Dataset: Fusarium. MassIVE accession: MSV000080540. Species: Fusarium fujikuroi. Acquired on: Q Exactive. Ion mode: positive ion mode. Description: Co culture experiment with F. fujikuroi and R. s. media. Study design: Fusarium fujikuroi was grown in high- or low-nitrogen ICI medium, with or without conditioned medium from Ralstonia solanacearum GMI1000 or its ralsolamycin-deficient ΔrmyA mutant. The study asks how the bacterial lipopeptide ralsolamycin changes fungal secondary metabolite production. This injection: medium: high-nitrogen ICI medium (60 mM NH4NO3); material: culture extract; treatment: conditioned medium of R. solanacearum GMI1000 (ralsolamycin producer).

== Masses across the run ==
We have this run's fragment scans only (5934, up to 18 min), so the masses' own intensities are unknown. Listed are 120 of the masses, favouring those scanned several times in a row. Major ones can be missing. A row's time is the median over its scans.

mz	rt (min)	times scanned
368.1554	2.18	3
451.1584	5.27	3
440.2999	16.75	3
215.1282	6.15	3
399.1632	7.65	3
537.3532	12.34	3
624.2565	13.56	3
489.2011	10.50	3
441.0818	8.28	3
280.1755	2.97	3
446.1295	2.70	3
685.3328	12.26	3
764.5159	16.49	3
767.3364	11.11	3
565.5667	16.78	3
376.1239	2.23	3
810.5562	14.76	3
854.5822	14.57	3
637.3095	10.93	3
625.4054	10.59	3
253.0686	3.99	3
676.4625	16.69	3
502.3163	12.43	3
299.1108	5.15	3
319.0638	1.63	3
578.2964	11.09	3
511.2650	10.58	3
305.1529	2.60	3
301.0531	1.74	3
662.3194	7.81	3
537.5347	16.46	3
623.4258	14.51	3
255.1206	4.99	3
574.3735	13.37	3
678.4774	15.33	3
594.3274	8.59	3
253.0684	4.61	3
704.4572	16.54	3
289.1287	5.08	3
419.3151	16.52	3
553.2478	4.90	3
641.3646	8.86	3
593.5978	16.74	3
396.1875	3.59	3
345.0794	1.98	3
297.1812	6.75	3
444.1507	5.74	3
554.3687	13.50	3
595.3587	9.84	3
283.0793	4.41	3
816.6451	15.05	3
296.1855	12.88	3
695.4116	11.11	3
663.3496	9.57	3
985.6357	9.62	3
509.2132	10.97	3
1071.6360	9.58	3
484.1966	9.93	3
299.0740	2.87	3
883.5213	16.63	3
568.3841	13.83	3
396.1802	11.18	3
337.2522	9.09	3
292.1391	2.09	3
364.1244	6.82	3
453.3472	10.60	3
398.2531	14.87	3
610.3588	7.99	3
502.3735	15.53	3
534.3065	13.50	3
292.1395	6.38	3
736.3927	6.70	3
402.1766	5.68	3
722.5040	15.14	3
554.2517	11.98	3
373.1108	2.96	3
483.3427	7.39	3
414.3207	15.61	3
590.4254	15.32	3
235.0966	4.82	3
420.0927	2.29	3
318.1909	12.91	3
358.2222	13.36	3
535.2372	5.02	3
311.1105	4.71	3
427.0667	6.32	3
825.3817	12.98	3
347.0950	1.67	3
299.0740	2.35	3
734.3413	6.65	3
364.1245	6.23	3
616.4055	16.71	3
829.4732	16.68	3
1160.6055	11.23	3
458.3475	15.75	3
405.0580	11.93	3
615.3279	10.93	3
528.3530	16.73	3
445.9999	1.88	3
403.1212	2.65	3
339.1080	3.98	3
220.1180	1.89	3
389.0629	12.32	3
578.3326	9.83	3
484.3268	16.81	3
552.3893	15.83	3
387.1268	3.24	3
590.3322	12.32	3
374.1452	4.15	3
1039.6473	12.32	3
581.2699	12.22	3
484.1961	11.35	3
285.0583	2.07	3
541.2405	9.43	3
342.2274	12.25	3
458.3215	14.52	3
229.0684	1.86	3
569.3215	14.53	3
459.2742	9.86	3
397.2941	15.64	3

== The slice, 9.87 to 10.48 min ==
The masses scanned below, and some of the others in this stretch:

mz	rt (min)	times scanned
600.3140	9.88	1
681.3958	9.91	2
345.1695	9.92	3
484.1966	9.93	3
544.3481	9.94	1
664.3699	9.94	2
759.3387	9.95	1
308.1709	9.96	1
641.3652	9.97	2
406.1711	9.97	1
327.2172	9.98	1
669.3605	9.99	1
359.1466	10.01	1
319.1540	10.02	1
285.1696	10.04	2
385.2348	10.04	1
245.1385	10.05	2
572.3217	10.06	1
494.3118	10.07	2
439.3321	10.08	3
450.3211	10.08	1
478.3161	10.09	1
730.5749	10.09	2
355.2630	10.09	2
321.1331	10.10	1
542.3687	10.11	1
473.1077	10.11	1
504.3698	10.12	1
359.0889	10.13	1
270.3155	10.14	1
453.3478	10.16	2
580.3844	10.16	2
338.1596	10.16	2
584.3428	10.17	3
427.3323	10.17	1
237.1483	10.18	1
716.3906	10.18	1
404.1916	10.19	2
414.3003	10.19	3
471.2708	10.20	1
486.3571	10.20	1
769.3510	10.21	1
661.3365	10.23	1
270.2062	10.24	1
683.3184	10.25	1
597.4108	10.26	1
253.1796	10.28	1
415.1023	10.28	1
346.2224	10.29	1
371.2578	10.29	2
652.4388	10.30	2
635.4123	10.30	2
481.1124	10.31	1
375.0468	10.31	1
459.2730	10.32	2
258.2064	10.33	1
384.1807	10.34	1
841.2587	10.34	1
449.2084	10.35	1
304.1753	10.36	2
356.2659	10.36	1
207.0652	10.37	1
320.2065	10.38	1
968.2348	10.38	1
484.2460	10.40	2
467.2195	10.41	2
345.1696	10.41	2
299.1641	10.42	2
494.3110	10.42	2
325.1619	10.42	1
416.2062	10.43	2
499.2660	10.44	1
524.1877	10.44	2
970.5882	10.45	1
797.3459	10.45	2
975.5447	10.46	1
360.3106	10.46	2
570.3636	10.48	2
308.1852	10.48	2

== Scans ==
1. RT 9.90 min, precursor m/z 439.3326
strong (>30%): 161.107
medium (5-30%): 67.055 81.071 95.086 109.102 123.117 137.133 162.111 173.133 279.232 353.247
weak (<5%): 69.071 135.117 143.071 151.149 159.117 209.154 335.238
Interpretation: Best ion formula, uncertain: C28H43N2O2+.
Peak formulas, by exact mass: 353.247 C24H33O2+ loss of C4H10N2; 279.232 C18H31O2+; 173.133 C13H17+; 161.107 C10H13N2+; 137.133 C10H17+; 123.117 C9H15+; 109.102 C8H13+; 95.086 C7H11+; 81.071 C6H9+; 67.055 C5H7+

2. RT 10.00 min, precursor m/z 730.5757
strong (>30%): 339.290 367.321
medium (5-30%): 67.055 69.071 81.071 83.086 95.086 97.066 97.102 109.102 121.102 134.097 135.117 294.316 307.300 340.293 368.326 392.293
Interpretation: The ion is C41H81NO7P+. Likely class: Glycerophospholipids.
Peak formulas, by exact mass: 392.293 C20H43NO4P+; 367.321 C23H43O3+; 339.290 C21H39O3+; 307.300 C21H39O+; 294.316 C20H40N+; 135.117 C10H15+; 134.097 C9H12N+; 121.102 C9H13+; 109.102 C8H13+; 97.102 C7H13+; 97.066 C6H9O+; 95.086 C7H11+; 83.086 C6H11+; 81.071 C6H9+; 69.071 C5H9+; 67.055 C5H7+

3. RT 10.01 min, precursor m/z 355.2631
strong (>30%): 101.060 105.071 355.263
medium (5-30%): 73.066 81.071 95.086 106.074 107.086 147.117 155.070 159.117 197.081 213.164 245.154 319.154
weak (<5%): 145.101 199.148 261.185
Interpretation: The ion is C24H35O2+.
Peak formulas, by exact mass: 355.263 C24H35O2+ precursor; 261.185 C17H25O2+ loss of C7H10; 245.154 C16H21O2+; 213.164 C16H21+; 199.148 C15H19+; 159.117 C12H15+; 147.117 C11H15+; 145.101 C11H13+; 107.086 C8H11+; 105.071 C8H9+; 101.060 C5H9O2+; 95.086 C7H11+; 81.071 C6H9+; 73.066 C4H9O+

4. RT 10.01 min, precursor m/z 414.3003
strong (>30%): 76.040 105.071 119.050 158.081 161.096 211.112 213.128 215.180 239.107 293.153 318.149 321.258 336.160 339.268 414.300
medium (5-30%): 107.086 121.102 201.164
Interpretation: glycodeoxycholic acid, CC(CCC(=O)NCC(=O)O)C1CCC2C3CCC4CC(O)CCC4(C)C3CC(O)C12C or a close isomer (C26H43NO5, [M+H-2H2O]+). Likely class: Steroids and steroid derivatives.
Candidates for C26H43NO5 [M+H-2H2O]+, with the chance of each: glycodeoxycholic acid, CC(CCC(=O)NCC(=O)O)C1CCC2C3CCC4CC(O)CCC4(C)C3CC(O)C12C, p=44%; Glycoursodeoxycholic acid, CC(CCC(=O)NCC(=O)O)C1CCC2C3C(O)CC4CC(O)CCC4(C)C3CCC12C, p=12%; not listed, p=44%
Peak formulas, by exact mass: 414.300 C26H40NO3+ precursor; 339.268 C24H35O+ loss of C2H5NO2; 321.258 C24H33+ loss of C2H7NO3; 215.180 C16H23+; 213.128 C15H17O+; 211.112 C15H15O+; 201.164 C15H21+; 161.096 C11H13O+; 158.081 C7H12NO3+; 121.102 C9H13+; 119.050 C8H7O+; 107.086 C8H11+; 105.071 C8H9+; 76.040 C2H6NO2+

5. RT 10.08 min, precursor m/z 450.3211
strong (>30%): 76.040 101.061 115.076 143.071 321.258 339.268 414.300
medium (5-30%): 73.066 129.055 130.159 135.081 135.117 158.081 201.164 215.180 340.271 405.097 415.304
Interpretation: glycodeoxycholic acid, CC(CCC(=O)NCC(=O)O)C1CCC2C3CCC4CC(O)CCC4(C)C3CC(O)C12C or a close isomer (C26H43NO5, [M+H]+). Likely class: Steroids and steroid derivatives.
Candidates for C26H43NO5 [M+H]+, with the chance of each: glycodeoxycholic acid, CC(CCC(=O)NCC(=O)O)C1CCC2C3CCC4CC(O)CCC4(C)C3CC(O)C12C, p=44%; Glycoursodeoxycholic acid, CC(CCC(=O)NCC(=O)O)C1CCC2C3C(O)CC4CC(O)CCC4(C)C3CCC12C, p=6%; not listed, p=50%
Peak formulas, by exact mass: 414.300 C26H40NO3+ loss of 2 H2O; 339.268 C24H35O+; 321.258 C24H33+; 215.180 C16H23+; 201.164 C15H21+; 158.081 C7H12NO3+; 135.117 C10H15+; 135.081 C9H11O+; 130.159 C8H20N+; 129.055 C6H9O3+; 115.076 C6H11O2+; 101.061 C5H9O2+; 76.040 C2H6NO2+; 73.066 C4H9O+

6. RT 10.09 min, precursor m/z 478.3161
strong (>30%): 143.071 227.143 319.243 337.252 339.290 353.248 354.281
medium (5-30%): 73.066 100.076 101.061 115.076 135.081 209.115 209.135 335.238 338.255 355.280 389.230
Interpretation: Best ion formula, uncertain: C27H44NO6+.
Peak formulas, by exact mass: 354.281 C24H36NO+; 353.248 C24H33O2+; 339.290 C21H39O3+; 335.238 C24H31O+; 319.243 C24H31+; 227.143 C16H19O+; 135.081 C9H11O+; 115.076 C6H11O2+; 101.061 C5H9O2+; 100.076 C5H10NO+; 73.066 C4H9O+

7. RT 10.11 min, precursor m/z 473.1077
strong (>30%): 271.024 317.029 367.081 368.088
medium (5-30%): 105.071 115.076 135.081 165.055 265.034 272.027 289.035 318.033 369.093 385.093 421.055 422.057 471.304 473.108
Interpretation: By mass alone: 135.081 C9H11O+, 115.076 C6H11O2+, 105.071 C8H9+.

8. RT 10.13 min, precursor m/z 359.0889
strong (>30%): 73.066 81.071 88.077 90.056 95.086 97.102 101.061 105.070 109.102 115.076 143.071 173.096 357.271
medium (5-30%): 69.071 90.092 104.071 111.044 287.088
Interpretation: By mass alone: 115.076 C6H11O2+, 111.044 C6H7O2+, 109.102 C8H13+, 105.070 C8H9+, 104.071 C4H10NO2+, 101.061 C5H9O2+, 97.102 C7H13+, 95.086 C7H11+, 90.092 C4H12NO+, 90.056 C3H8NO2+, 88.077 C4H10NO+, 81.071 C6H9+.

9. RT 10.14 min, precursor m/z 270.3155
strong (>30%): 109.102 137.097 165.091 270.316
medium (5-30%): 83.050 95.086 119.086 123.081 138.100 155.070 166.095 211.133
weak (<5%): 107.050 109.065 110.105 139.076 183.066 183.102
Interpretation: Best ion formula, uncertain: C18H40N+. This spectrum alone may not be enough to confirm it. Some main peaks are unassigned, so the spectrum may be mixed.

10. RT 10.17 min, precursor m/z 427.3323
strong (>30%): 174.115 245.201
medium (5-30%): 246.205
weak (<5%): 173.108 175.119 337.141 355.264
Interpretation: Candidate ion formulas, none certain: C27H43N2O2+, score 0.48.

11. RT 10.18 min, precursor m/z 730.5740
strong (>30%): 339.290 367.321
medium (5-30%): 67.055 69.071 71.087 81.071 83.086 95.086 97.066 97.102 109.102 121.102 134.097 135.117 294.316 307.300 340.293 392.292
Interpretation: The ion is C41H81NO7P+. Likely class: Glycerophospholipids.
Peak formulas, by exact mass: 392.292 C24H40O4+•; 367.321 C23H43O3+; 339.290 C21H39O3+; 307.300 C21H39O+; 294.316 C20H40N+; 135.117 C10H15+; 134.097 C9H12N+; 121.102 C9H13+; 109.102 C8H13+; 97.102 C7H13+; 97.066 C6H9O+; 95.086 C7H11+; 83.086 C6H11+; 81.071 C6H9+; 71.087 C5H11+; 69.071 C5H9+; 67.055 C5H7+

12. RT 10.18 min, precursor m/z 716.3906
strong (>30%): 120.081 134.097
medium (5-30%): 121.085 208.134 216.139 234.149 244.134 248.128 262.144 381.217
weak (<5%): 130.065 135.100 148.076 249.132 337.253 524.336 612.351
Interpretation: By mass alone: 134.097 C9H12N+, 120.081 C8H10N+. Often a marker: 120.081 (phenylalanine immonium); isomers are possible.

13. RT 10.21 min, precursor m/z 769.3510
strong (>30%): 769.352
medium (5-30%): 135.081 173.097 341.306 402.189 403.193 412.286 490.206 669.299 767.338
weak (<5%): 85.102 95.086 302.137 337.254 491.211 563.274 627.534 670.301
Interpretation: By mass alone: 135.081 C9H11O+, 95.086 C7H11+, 85.102 C6H13+.

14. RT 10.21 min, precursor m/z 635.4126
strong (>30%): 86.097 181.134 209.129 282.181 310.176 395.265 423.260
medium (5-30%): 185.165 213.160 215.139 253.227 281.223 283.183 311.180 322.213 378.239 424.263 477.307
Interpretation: C32H55N6O7+; most likely C32H54N6O7 as [M+H]+. No structure assigned. Likely class: Carboxylic acids and derivatives.
Peak formulas, by exact mass: 423.260 C21H35N4O5+; 395.265 C20H35N4O4+; 322.213 C17H28N3O3+; 310.176 C15H24N3O4+; 282.181 C14H24N3O3+; 281.223 C16H29N2O2+; 253.227 C15H29N2O+; 215.139 C10H19N2O3+; 213.160 C11H21N2O2+; 209.129 C11H17N2O2+; 185.165 C10H21N2O+; 181.134 C10H17N2O+; 86.097 C5H12N+

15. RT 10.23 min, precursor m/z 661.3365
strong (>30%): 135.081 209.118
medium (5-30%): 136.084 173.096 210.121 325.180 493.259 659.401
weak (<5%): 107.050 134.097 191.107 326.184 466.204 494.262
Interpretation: [M+H]+ of C39H48O9; best candidate, uncertain: CC(C)(c1ccc(OCC(O)CO)cc1)c1ccc(OCC(O)COc2ccc(C(C)(C)c3ccc(OCC(O)CO)cc3)cc2)cc1. Likely class: Benzene and substituted derivatives.
Candidates for C39H48O9 [M+H]+, with the chance of each: CC(C)(c1ccc(OCC(O)CO)cc1)c1ccc(OCC(O)COc2ccc(C(C)(C)c3ccc(OCC(O)CO)cc3)cc2)cc1, p=66%; COC(O)COc1ccc(C(C)(C)c2ccc(OCC(O)COc3ccc(C(C)(C)c4ccc(OCC(O)OC)cc4)cc3)cc2)cc1, p=11%; not listed, p=23%
Peak formulas, by exact mass: 493.259 C30H37O6+; 325.180 C21H25O3+; 209.118 C12H17O3+; 173.096 C12H13O+; 135.081 C9H11O+

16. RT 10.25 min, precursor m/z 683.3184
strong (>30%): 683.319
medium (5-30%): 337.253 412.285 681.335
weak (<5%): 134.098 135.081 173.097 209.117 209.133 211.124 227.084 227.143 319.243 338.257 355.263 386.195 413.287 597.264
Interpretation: Elutes with scan 15, and the two masses fit one molecule, C39H48O9, as [M+H]+ there and [M+Na]+ here. That would make the ion C39H48NaO9+.
Peak formulas, by exact mass: 683.319 C39H48NaO9+ precursor; 412.285 C23H40O6+•; 386.195 C19H30O8+•; 319.243 C24H31+; 227.143 C16H19O+; 209.133 C16H17+; 209.117 C12H17O3+; 173.097 C12H13O+; 135.081 C9H11O+

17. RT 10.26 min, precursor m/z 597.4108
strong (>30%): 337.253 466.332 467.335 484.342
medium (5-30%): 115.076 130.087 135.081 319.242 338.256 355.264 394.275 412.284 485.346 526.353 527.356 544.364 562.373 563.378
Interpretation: C32H57N2O8+; most likely C32H53NO8 as [M+NH4]+. No structure assigned. Likely class: Steroids and steroid derivatives.
Peak formulas, by exact mass: 562.373 C32H52NO7+ loss of H2O + NH3; 544.364 C32H50NO6+ loss of 2 H2O + NH3; 526.353 C32H48NO5+; 484.342 C30H46NO4+; 466.332 C30H44NO3+; 412.284 C23H40O6+•; 319.242 C24H31+; 135.081 C9H11O+; 130.087 C6H12NO2+; 115.076 C6H11O2+

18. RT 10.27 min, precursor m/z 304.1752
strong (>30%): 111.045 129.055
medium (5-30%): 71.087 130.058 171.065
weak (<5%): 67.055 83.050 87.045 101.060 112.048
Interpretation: C14H26NO6+; most likely C14H22O6 as [M+NH4]+. No structure assigned.
Peak formulas, by exact mass: 171.065 C8H11O4+; 129.055 C6H9O3+; 111.045 C6H7O2+; 71.087 C5H11+

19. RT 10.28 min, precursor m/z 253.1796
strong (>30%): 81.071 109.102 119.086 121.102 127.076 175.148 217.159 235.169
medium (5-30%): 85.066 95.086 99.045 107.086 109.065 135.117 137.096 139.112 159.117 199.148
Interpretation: C15H25O3+; most likely C15H24O3 as [M+H]+. No structure assigned.
Candidates for C15H24O3 [M+H]+, with the chance of each: tricinonoic acid, C=C(C=CC(CCC(C)=O)C(C)C)CCC(=O)O, p=15%; 7-methylidene-10-oxo-4-propan-2-ylundec-5-enoic acid, C=C(C=CC(CCC(=O)O)C(C)C)CCC(C)=O, p=8%; not listed, p=77%
Peak formulas, by exact mass: 235.169 C15H23O2+ loss of H2O; 217.159 C15H21O+ loss of 2 H2O; 199.148 C15H19+ loss of 3 H2O; 175.148 C13H19+ loss of C2H6O3; 159.117 C12H15+; 139.112 C9H15O+; 137.096 C9H13O+; 135.117 C10H15+; 127.076 C7H11O2+; 121.102 C9H13+; 119.086 C9H11+; 109.102 C8H13+; 109.065 C7H9O+; 107.086 C8H11+; 99.045 C5H7O2+; 95.086 C7H11+; 85.066 C5H9O+; 81.071 C6H9+

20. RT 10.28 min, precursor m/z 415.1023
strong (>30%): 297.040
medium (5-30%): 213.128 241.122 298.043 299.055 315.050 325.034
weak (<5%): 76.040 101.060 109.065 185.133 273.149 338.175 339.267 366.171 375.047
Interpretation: The ion is C21H19O9+.
Peak formulas, by exact mass: 325.034 C17H9O7+ loss of C4H10O2; 315.050 C16H11O7+; 299.055 C16H11O6+; 297.040 C16H9O6+

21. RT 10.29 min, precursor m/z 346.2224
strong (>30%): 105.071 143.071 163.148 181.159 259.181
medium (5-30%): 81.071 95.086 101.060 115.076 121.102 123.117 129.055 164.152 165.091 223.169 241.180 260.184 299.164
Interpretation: Best ion formula, uncertain: C17H32NO6+. A better scan would help confirm this.
Peak formulas, by exact mass: 223.169 C14H23O2+; 181.159 C12H21O+; 165.091 C10H13O2+; 163.148 C12H19+; 129.055 C6H9O3+; 123.117 C9H15+; 121.102 C9H13+; 115.076 C6H11O2+; 105.071 C8H9+; 101.060 C5H9O2+; 95.086 C7H11+; 81.071 C6H9+

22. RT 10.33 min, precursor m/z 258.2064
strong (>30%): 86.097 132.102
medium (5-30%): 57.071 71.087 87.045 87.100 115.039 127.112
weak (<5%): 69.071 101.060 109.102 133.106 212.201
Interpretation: [M+H]+ of C14H27NO3. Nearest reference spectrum Leu-C8:0, CCCCCCCC(=O)NC(CC(C)C)C(=O)O; the fit is partial, so an isomer is as likely.
Peak formulas, by exact mass: 212.201 C13H26NO+ loss of CH2O2; 132.102 C6H14NO2+; 127.112 C8H15O+; 109.102 C8H13+; 86.097 C5H12N+; 69.071 C5H9+; 57.071 C4H9+

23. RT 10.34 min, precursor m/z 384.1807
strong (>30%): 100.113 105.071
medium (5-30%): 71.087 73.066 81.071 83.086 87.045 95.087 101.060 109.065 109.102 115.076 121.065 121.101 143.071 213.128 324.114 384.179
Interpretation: The ion is C22H26NO5+.
Peak formulas, by exact mass: 384.179 C22H26NO5+ precursor; 213.128 C15H17O+; 121.101 C9H13+; 121.065 C8H9O+; 115.076 C6H11O2+; 109.102 C8H13+; 109.065 C7H9O+; 105.071 C8H9+; 101.060 C5H9O2+; 100.113 C6H14N+; 95.087 C7H11+; 87.045 C4H7O2+; 83.086 C6H11+; 81.071 C6H9+; 73.066 C4H9O+; 71.087 C5H11+

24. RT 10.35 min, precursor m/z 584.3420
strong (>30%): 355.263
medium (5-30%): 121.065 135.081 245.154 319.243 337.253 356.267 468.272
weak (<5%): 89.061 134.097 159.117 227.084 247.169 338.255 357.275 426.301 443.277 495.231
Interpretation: Best ion formula, uncertain: C30H50NO10+.
Peak formulas, by exact mass: 355.263 C24H35O2+; 319.243 C24H31+; 245.154 C16H21O2+; 135.081 C9H11O+; 121.065 C8H9O+

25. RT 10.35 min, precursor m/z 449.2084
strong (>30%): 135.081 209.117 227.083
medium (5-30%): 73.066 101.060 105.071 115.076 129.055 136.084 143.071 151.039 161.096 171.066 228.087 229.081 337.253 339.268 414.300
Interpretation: C25H34ClO5+; most likely C25H33ClO5 as [M+H]+. No structure assigned. Likely class: Benzene and substituted derivatives.
Peak formulas, by exact mass: 337.253 C24H33O+; 227.083 C12H16ClO2+; 209.117 C12H17O3+; 171.066 C8H11O4+; 161.096 C11H13O+; 151.039 C8H7O3+; 135.081 C9H11O+; 129.055 C6H9O3+; 115.076 C6H11O2+; 105.071 C8H9+; 101.060 C5H9O2+; 73.066 C4H9O+

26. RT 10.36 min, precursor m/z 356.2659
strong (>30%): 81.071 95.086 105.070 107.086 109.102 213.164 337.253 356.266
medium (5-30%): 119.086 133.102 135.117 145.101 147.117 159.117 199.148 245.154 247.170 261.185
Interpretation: By mass alone: 159.117 C12H15+, 147.117 C11H15+, 145.101 C11H13+, 135.117 C10H15+, 133.102 C10H13+, 119.086 C9H11+, 109.102 C8H13+, 107.086 C8H11+, 105.070 C8H9+, 95.086 C7H11+, 81.071 C6H9+.

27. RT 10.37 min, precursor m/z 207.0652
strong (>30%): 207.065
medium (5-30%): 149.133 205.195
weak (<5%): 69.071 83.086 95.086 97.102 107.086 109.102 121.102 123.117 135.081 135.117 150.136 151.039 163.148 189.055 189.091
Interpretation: Losses from the precursor: H2O to 189.055. By mass alone: 135.081 C9H11O+, 107.086 C8H11+, 95.086 C7H11+, 83.086 C6H11+.

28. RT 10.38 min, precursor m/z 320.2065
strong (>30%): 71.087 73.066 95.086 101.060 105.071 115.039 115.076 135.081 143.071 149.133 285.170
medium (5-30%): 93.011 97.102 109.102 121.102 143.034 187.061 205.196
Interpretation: C15H30NO6+; most likely C15H26O6 as [M+NH4]+. No structure assigned.
Peak formulas, by exact mass: 285.170 C15H25O5+ loss of H2O + NH3; 149.133 C11H17+; 143.034 C6H7O4+; 135.081 C9H11O+; 121.102 C9H13+; 115.076 C6H11O2+; 115.039 C5H7O3+; 109.102 C8H13+; 105.071 C8H9+; 101.060 C5H9O2+; 97.102 C7H13+; 95.086 C7H11+; 73.066 C4H9O+; 71.087 C5H11+

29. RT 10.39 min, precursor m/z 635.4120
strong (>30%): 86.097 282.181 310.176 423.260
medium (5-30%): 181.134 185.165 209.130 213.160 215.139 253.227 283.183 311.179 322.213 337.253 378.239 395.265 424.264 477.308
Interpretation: C32H55N6O7+; most likely C32H54N6O7 as [M+H]+. No structure assigned. Likely class: Carboxylic acids and derivatives.
Peak formulas, by exact mass: 477.308 C25H41N4O5+; 423.260 C21H35N4O5+; 395.265 C20H35N4O4+; 337.253 C24H33O+; 322.213 C17H28N3O3+; 310.176 C15H24N3O4+; 282.181 C14H24N3O3+; 215.139 C10H19N2O3+; 213.160 C11H21N2O2+; 185.165 C10H21N2O+; 181.134 C10H17N2O+; 86.097 C5H12N+

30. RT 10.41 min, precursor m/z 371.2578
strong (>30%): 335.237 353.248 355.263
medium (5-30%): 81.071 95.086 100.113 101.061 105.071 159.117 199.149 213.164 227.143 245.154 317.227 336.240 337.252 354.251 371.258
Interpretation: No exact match. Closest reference: a known compound, CC(CCC(=O)OCC#CCO)C1CCC2C3CCC4CC(=O)CCC4(C)C3CC(O)C12C ([M+H]+ 459.3105), shifted by -88.0524 (-C4H8O2). 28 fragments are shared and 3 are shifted. So [M+H]+ of C24H34O3. The scaffold is a hypothesis.
Peak formulas, by exact mass: 371.258 C24H35O3+ precursor; 353.248 C24H33O2+ loss of H2O; 335.237 C24H31O+ loss of 2 H2O; 227.143 C16H19O+; 213.164 C16H21+; 199.149 C15H19+; 159.117 C12H15+; 105.071 C8H9+; 95.086 C7H11+

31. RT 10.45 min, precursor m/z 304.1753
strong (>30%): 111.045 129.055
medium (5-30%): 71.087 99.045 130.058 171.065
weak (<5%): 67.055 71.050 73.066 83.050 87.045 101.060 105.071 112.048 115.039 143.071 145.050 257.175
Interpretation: C14H26NO6+; most likely C14H22O6 as [M+NH4]+. No structure assigned.
Peak formulas, by exact mass: 171.065 C8H11O4+; 129.055 C6H9O3+; 111.045 C6H7O2+; 105.071 C8H9+; 101.060 C5H9O2+; 99.045 C5H7O2+; 71.087 C5H11+; 67.055 C5H7+

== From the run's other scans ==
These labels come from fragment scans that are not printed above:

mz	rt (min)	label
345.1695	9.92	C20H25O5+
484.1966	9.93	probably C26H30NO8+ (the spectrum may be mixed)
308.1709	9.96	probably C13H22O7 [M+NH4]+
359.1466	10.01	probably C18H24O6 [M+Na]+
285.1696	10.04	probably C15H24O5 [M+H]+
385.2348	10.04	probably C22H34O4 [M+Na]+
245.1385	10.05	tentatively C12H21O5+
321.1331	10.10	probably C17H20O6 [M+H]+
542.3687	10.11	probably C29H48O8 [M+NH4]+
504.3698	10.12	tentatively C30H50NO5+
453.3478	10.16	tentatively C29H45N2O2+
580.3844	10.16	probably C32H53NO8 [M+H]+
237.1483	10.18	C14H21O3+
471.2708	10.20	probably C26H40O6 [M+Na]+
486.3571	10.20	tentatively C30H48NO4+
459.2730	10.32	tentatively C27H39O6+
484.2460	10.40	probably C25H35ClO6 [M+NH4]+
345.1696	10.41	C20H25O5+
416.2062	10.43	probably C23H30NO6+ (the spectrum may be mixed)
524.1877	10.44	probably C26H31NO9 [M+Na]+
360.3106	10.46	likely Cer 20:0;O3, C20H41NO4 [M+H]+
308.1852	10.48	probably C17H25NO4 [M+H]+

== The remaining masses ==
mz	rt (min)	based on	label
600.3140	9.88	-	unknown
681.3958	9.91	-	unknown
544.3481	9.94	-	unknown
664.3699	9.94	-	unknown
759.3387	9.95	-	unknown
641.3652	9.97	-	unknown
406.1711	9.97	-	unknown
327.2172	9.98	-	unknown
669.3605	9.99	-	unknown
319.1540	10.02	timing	probably [M+H-H2O]+ of the molecule that gives 359.1466 (C18H24O6)
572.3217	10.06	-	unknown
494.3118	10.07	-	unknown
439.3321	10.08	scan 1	tentatively C28H43N2O2+
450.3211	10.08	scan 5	glycodeoxycholic acid or an isomer, C26H43NO5 [M+H]+
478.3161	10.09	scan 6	tentatively C27H44NO6+
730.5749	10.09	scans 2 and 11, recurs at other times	C41H81NO7P+ (perhaps background, or a peak's tail)
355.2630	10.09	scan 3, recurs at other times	C24H35O2+ (perhaps background, or a peak's tail)
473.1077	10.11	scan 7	unknown
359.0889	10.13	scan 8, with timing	probably [M+K]+ of the molecule that gives 321.1331 (C17H20O6)
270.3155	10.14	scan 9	tentatively C18H40N+ (the spectrum may be mixed)
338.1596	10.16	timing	probably [M+NH4]+ of the molecule that gives 321.1331 (C17H20O6)
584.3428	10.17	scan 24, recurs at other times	tentatively C30H50NO10+ (perhaps background, or a peak's tail)
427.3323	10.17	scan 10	unknown
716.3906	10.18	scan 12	unknown
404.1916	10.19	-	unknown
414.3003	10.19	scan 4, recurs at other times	glycodeoxycholic acid or an isomer, C26H43NO5 [M+H-2H2O]+ (perhaps background, or a peak's tail)
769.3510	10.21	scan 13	unknown
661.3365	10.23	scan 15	tentatively CC(C)(c1ccc(OCC(O)CO)cc1)c1ccc(OCC(O)COc2ccc(C(C)(C)c3ccc(OCC(O)CO)cc3)cc2)cc1, C39H48O9 [M+H]+, usually a lab contaminant
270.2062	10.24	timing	probably [M+NH4]+ of the molecule that gives 253.1796 (C15H24O3)
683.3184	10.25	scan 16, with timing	probably [M+Na]+ of the molecule that gives 661.3365 (C39H48O9), usually a lab contaminant
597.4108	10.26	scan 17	probably C32H53NO8 [M+NH4]+
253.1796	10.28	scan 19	probably C15H24O3 [M+H]+
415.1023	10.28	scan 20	C21H19O9+
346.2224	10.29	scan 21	tentatively C17H32NO6+
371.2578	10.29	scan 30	probably C24H34O3 [M+H]+
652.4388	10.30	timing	probably [M+NH4]+ of the molecule that gives 635.4123 (C32H54N6O7)
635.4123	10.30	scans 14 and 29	probably C32H54N6O7 [M+H]+
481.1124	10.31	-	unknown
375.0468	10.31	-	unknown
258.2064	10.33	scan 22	tentatively Leu-C8:0 or an isomer, C14H27NO3 [M+H]+
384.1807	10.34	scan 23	C22H26NO5+
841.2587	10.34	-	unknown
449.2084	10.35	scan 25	probably C25H33ClO5 [M+H]+
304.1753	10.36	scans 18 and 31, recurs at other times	probably C14H22O6 [M+NH4]+ (perhaps background, or a peak's tail)
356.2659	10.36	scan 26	unknown
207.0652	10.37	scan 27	unknown
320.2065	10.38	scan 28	probably C15H26O6 [M+NH4]+
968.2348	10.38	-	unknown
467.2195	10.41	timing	probably [M+H]+ of the molecule that gives 484.2460 (C25H35ClO6)
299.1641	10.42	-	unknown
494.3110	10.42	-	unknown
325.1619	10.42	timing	probably [M+Na]+ of the molecule that gives 320.2065 (C15H26O6)
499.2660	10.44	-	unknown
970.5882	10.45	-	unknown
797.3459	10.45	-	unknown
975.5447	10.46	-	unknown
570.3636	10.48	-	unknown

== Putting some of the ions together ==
- At 10.01 min, 2 masses probably come from one molecule, C18H24O6: 359.1466 [M+Na]+ and 319.1540 [M+H-H2O]+.
- At 10.10 min, 3 masses probably come from one molecule, C17H20O6: 321.1331 [M+H]+, 338.1596 [M+NH4]+ and 359.0889 [M+K]+.
- At 10.23 min, 2 masses probably come from one molecule, tentatively CC(C)(c1ccc(OCC(O)CO)cc1)c1ccc(OCC(O)COc2ccc(C(C)(C)c3ccc(OCC(O)CO)cc3)cc2)cc1 (C39H48O9), usually a lab contaminant: 661.3365 [M+H]+ and 683.3184 [M+Na]+.
- At 10.28 min, 2 masses probably come from one molecule, C15H24O3: 253.1796 [M+H]+ and 270.2062 [M+NH4]+.
- At 10.30 min, 2 masses probably come from one molecule, C32H54N6O7: 635.4123 [M+H]+ and 652.4388 [M+NH4]+.
- At 10.38 min, 2 masses probably come from one molecule, C15H26O6: 320.2065 [M+NH4]+ and 325.1619 [M+Na]+.
- At 10.40 min, 2 masses probably come from one molecule, C25H35ClO6: 484.2460 [M+NH4]+ and 467.2195 [M+H]+.